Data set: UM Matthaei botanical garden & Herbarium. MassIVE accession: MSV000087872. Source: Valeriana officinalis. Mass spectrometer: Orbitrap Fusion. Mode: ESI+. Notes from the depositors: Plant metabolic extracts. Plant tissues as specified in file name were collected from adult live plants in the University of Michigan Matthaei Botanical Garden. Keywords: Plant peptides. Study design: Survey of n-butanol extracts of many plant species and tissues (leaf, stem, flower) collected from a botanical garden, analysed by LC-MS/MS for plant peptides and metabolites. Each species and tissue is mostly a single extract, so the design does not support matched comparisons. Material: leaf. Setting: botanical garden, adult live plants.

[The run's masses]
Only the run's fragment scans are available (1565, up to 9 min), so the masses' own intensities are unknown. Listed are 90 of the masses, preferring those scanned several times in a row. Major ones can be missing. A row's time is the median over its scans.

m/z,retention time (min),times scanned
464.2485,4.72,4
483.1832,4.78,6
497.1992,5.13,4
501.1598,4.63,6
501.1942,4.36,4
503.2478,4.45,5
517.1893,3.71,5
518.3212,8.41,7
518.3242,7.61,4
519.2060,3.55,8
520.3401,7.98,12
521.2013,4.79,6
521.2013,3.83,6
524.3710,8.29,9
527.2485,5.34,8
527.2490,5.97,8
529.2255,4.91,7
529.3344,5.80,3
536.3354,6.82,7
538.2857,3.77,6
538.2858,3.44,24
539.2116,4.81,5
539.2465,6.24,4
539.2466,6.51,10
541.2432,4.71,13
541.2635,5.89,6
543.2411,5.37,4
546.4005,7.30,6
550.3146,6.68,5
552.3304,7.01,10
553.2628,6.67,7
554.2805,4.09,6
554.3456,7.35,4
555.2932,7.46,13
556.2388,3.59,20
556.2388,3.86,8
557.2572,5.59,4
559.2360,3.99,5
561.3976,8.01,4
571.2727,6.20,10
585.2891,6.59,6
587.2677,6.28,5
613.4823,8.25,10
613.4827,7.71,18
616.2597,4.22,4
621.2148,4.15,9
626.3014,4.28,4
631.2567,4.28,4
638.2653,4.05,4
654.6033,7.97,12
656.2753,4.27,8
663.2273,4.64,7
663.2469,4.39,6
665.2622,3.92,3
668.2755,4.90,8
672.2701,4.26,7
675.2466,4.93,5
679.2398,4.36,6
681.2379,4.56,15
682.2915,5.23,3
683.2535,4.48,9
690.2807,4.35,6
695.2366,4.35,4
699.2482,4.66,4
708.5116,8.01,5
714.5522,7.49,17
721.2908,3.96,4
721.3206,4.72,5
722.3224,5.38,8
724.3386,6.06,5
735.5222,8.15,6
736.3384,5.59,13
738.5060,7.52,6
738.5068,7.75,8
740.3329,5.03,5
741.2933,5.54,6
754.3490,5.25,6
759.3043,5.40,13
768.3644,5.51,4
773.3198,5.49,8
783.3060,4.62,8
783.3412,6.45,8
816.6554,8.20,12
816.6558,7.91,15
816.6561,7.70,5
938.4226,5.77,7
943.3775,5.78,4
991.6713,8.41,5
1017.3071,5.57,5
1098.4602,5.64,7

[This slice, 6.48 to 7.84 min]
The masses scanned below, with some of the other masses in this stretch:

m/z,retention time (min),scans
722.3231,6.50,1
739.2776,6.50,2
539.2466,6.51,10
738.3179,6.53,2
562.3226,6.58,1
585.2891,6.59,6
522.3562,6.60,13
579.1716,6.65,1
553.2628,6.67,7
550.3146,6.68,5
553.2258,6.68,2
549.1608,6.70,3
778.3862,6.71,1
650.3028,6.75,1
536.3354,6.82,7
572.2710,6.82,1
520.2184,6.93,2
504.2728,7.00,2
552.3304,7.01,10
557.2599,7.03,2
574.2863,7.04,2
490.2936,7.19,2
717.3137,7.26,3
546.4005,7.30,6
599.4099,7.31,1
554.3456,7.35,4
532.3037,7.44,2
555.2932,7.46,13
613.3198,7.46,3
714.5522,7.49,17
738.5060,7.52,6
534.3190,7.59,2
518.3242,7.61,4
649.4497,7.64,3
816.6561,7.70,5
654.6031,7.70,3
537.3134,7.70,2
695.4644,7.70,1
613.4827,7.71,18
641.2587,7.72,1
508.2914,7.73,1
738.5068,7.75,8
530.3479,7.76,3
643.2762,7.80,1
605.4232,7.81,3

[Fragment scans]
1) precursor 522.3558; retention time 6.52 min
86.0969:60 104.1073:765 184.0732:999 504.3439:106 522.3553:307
Level 3: LPC 18:1 | C26H52NO7P | [M+H]+. The chain is known only by its carbons and double bonds.
Peaks:
  86.0969 C5H12N+
  104.1073 C5H14NO+
  184.0732 C5H15NO4P+
  522.3553 C26H53NO7P+ precursor

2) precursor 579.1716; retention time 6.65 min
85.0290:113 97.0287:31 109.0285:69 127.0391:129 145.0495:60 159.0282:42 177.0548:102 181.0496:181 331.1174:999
Ion C27H31O14+, likely [M+H]+ of C27H30O14; structure open.

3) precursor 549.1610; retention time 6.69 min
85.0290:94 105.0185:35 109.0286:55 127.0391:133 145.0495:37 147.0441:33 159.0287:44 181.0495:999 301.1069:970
Ion C26H29O13+, likely [M+H]+ of C26H28O13; structure open. Likely class: Flavonoids.
Peaks:
  85.0290 C4H5O2+
  109.0286 C6H5O2+
  127.0391 C6H7O3+
  159.0287 C6H7O5+
  181.0495 C9H9O4+
  301.1069 C17H17O5+

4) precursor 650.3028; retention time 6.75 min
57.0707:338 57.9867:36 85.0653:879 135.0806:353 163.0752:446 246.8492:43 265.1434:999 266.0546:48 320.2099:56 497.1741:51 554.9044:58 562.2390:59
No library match. No confident formula. Fragments with one fitting formula: 85.0653 C5H9O+, 57.0707 C4H9+.

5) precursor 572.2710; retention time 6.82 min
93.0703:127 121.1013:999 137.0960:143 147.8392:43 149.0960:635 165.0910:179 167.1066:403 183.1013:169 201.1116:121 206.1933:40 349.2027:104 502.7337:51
Ion C27H42NO12+, likely [M+NH4]+ of C27H38O12; structure open.
Peaks:
  93.0703 C7H9+
  121.1013 C9H13+
  137.0960 C9H13O+
  149.0960 C10H13O+
  165.0910 C10H13O2+
  167.1066 C10H15O2+
  183.1013 C10H15O3+
  349.2027 C20H29O5+

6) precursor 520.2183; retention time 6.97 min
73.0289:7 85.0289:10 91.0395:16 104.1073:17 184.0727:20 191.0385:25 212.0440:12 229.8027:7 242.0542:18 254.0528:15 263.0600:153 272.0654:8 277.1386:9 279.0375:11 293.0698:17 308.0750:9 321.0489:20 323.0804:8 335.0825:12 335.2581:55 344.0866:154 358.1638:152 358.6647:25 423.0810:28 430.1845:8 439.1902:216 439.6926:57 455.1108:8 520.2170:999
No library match. No confident formula. Fragments with one fitting formula: 104.1073 C5H14NO+, 91.0395 C3H7O3+.

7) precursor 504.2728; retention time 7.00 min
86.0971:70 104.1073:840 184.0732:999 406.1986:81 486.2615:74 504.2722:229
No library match. No confident formula. Fragments with one fitting formula: 104.1073 C5H14NO+, 86.0971 C5H12N+. Commonly read as 104.1073 (choline), though other structures fit.

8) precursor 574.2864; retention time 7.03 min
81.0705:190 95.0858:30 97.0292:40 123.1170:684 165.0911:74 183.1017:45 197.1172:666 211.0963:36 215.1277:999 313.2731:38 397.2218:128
Ion C27H44NO12+, likely [M+NH4]+ of C27H40O12; structure open.
Peaks:
  81.0705 C6H9+
  123.1170 C9H15+
  165.0911 C10H13O2+
  183.1017 C10H15O3+
  197.1172 C11H17O3+
  215.1277 C11H19O4+

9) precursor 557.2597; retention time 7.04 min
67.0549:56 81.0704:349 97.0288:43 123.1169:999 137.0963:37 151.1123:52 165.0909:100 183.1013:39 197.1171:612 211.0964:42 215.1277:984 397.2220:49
Comes out with scan 8, and together they fit one molecule, C27H40O12, as [M+NH4]+ there and [M+H]+ here. That would make the ion C27H41O12+.
Peaks:
  67.0549 C5H7+
  81.0704 C6H9+
  97.0288 C5H5O2+
  123.1169 C9H15+
  151.1123 C10H15O+
  165.0909 C10H13O2+
  197.1171 C11H17O3+
  211.0964 C11H15O4+
  215.1277 C11H19O4+
  397.2220 C21H33O7+

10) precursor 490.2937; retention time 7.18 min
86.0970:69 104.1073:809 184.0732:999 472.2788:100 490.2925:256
Level 3: LPC 16:3 | C24H44NO7P | [M+H]+.
Peaks:
  86.0970 C5H12N+
  104.1073 C5H14NO+
  184.0732 C5H15NO4P+
  490.2925 C24H45NO7P+ precursor

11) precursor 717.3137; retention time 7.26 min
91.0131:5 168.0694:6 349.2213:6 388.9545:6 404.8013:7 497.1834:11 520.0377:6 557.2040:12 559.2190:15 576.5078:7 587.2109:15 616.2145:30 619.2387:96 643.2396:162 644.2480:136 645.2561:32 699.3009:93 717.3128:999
Level 4: C36H43F3N4O8 | [M+H]+.
Peaks:
  559.2190 C28H30F3N4O5+
  616.2145 C30H31F3N4O7+•
  643.2396 C32H34F3N4O7+ loss of C4H10O
  644.2480 C34H37F3NO8+ loss of C2H7N3
  645.2561 C32H36F3N4O7+ loss of C4H8O
  699.3009 C36H42F3N4O7+ loss of H2O
  717.3128 C36H44F3N4O8+ precursor

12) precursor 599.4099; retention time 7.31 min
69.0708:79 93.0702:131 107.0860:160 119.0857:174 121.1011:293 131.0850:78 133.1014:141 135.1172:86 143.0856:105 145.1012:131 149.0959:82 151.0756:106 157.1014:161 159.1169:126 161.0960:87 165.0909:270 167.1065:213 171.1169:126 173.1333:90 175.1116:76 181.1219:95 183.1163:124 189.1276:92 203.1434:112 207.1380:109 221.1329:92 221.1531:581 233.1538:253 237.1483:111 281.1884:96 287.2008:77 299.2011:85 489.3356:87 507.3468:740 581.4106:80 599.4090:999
Composition C40H55O4+; not identified further. Likely class: Prenol lipids.
Peaks:
  69.0708 C5H9+
  93.0702 C7H9+
  107.0860 C8H11+
  119.0857 C9H11+
  121.1011 C9H13+
  133.1014 C10H13+
  135.1172 C10H15+
  143.0856 C11H11+
  145.1012 C11H13+
  149.0959 C10H13O+
  151.0756 C9H11O2+
  157.1014 C12H13+
  159.1169 C12H15+
  161.0960 C11H13O+
  165.0909 C10H13O2+
  167.1065 C10H15O2+
  171.1169 C13H15+
  173.1333 C13H17+
  175.1116 C12H15O+
  189.1276 C13H17O+
  203.1434 C14H19O+
  207.1380 C13H19O2+
  221.1329 C17H17+
  233.1538 C15H21O2+
  287.2008 C19H27O2+
  299.2011 C20H27O2+
  507.3468 C33H47O4+ loss of C7H8
  599.4090 C40H55O4+ precursor

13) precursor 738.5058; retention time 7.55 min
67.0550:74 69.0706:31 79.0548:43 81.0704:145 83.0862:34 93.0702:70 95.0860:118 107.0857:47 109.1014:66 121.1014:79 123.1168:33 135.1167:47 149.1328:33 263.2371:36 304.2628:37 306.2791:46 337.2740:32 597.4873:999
Lipid: PE 36:5 (C41H72NO8P, [M+H]+). Sum composition; the individual chains are not resolved.
Peaks:
  67.0550 C5H7+
  79.0548 C6H7+
  81.0704 C6H9+
  93.0702 C7H9+
  95.0860 C7H11+
  107.0857 C8H11+
  109.1014 C8H13+
  121.1014 C9H13+
  135.1167 C10H15+
  306.2791 C20H36NO+

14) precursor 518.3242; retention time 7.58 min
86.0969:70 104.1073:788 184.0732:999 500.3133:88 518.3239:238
Composition C24H50NNaO7P+; not identified further. Likely class: Glycerophospholipids. Another ion of the same compound would help confirm this.
Peaks:
  86.0969 C5H12N+
  104.1073 C5H14NO+
  500.3133 C24H48NNaO6P+ loss of H2O
  518.3239 C24H50NNaO7P+ precursor

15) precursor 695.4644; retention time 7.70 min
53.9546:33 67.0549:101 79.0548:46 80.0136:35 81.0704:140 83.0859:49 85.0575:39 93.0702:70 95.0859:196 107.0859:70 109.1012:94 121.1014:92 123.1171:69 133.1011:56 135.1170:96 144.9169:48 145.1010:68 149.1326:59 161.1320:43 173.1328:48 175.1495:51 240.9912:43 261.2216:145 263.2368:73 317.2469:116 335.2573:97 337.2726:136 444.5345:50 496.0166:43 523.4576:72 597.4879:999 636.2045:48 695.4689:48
Ion C39H68O8P+, likely [M+H]+ of C39H67O8P; structure open. Likely class: Glycerophospholipids.
Peaks:
  67.0549 C5H7+
  79.0548 C6H7+
  81.0704 C6H9+
  83.0859 C6H11+
  93.0702 C7H9+
  95.0859 C7H11+
  107.0859 C8H11+
  109.1012 C8H13+
  121.1014 C9H13+
  123.1171 C9H15+
  133.1011 C10H13+
  135.1170 C10H15+
  145.1010 C11H13+
  149.1326 C11H17+
  173.1328 C13H17+
  175.1495 C13H19+
  240.9912 C9H6O6P+
  261.2216 C18H29O+
  597.4879 C39H65O4+ loss of H3PO4
  695.4689 C39H68O8P+ precursor

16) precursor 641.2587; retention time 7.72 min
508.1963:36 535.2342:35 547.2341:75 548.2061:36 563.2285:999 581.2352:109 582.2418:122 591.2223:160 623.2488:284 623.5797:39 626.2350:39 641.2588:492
Level 4: C34H39F2N2O6P | [M+H]+.
Peaks:
  581.2352 C32H37FNO6P+•
  582.2418 C32H38FNO6P+ loss of C2H2FN
  591.2223 C33H34F2N2O4P+
  623.2488 C34H38F2N2O5P+ loss of H2O
  641.2588 C34H40F2N2O6P+ precursor

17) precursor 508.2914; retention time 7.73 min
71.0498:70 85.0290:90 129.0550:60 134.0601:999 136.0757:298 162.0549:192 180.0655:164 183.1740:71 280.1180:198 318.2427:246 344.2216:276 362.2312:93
Ion C27H42NO8+, likely [M+H]+ of C27H41NO8; structure open.
Ranked candidates for C27H41NO8 [M+H]+:
  CCCCCCCCCCCC(=O)NC(=Cc1ccc(OC2OC(C)C(O)C(O)C2O)cc1)C(=O)O (in silico) (19%)
  not listed (81%)
Peaks:
  71.0498 C4H7O+
  85.0290 C4H5O2+
  129.0550 C6H9O3+
  134.0601 C8H8NO+
  136.0757 C8H10NO+
  162.0549 C9H8NO2+
  180.0655 C9H10NO3+
  280.1180 C14H18NO5+
  318.2427 C20H32NO2+

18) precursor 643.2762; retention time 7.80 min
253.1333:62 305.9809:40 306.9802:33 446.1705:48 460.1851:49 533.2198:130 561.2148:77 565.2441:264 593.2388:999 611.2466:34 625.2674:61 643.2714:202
Ion C35H39N4O8+, likely [M+H]+ of C35H38N4O8; structure open.

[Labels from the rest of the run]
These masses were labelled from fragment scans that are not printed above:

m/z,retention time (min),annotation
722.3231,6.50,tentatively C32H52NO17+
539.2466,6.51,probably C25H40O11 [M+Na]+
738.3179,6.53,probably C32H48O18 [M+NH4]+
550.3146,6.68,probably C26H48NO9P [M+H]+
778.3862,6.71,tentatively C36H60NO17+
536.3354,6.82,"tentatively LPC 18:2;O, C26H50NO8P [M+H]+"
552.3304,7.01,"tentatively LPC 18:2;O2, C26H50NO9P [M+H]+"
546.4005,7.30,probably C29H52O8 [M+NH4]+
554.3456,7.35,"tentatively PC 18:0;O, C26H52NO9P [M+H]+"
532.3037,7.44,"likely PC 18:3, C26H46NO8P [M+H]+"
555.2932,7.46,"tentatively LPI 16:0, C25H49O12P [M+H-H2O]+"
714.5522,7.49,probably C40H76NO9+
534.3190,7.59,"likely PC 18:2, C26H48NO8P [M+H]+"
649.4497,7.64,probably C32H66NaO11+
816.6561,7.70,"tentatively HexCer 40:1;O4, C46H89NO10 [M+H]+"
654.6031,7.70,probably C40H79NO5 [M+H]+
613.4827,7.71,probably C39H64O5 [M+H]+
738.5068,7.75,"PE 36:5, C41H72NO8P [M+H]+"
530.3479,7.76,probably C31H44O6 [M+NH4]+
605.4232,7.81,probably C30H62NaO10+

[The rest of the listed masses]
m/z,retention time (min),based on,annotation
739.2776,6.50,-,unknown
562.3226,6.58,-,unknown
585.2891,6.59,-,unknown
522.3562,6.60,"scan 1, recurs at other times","LPC 18:1, C26H52NO7P [M+H]+ (perhaps background, or a peak's tail)"
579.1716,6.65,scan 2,probably C27H30O14 [M+H]+
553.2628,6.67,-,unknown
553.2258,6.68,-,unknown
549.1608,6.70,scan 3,probably C26H28O13 [M+H]+
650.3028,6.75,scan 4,unknown
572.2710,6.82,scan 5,probably C27H38O12 [M+NH4]+
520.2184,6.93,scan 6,unknown
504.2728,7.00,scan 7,unknown
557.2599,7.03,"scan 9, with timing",probably [M+H]+ of the molecule that gives 574.2863 (C27H40O12)
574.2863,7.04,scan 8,probably C27H40O12 [M+NH4]+
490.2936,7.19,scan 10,"LPC 16:3, C24H44NO7P [M+H]+"
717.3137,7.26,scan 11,probably C36H43F3N4O8 [M+H]+
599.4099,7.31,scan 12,C40H55O4+
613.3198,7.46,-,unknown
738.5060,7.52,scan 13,"PE 36:5, C41H72NO8P [M+H]+"
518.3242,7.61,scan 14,probably C24H50NNaO7P+
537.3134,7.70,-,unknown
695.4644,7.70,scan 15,probably C39H67O8P [M+H]+
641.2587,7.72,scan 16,probably C34H39F2N2O6P [M+H]+
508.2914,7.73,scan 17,probably C27H41NO8 [M+H]+
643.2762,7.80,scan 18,probably C35H38N4O8 [M+H]+

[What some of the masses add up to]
- At 7.04 min, 2 masses probably come from one molecule, C27H40O12: 574.2863 [M+NH4]+ and 557.2599 [M+H]+.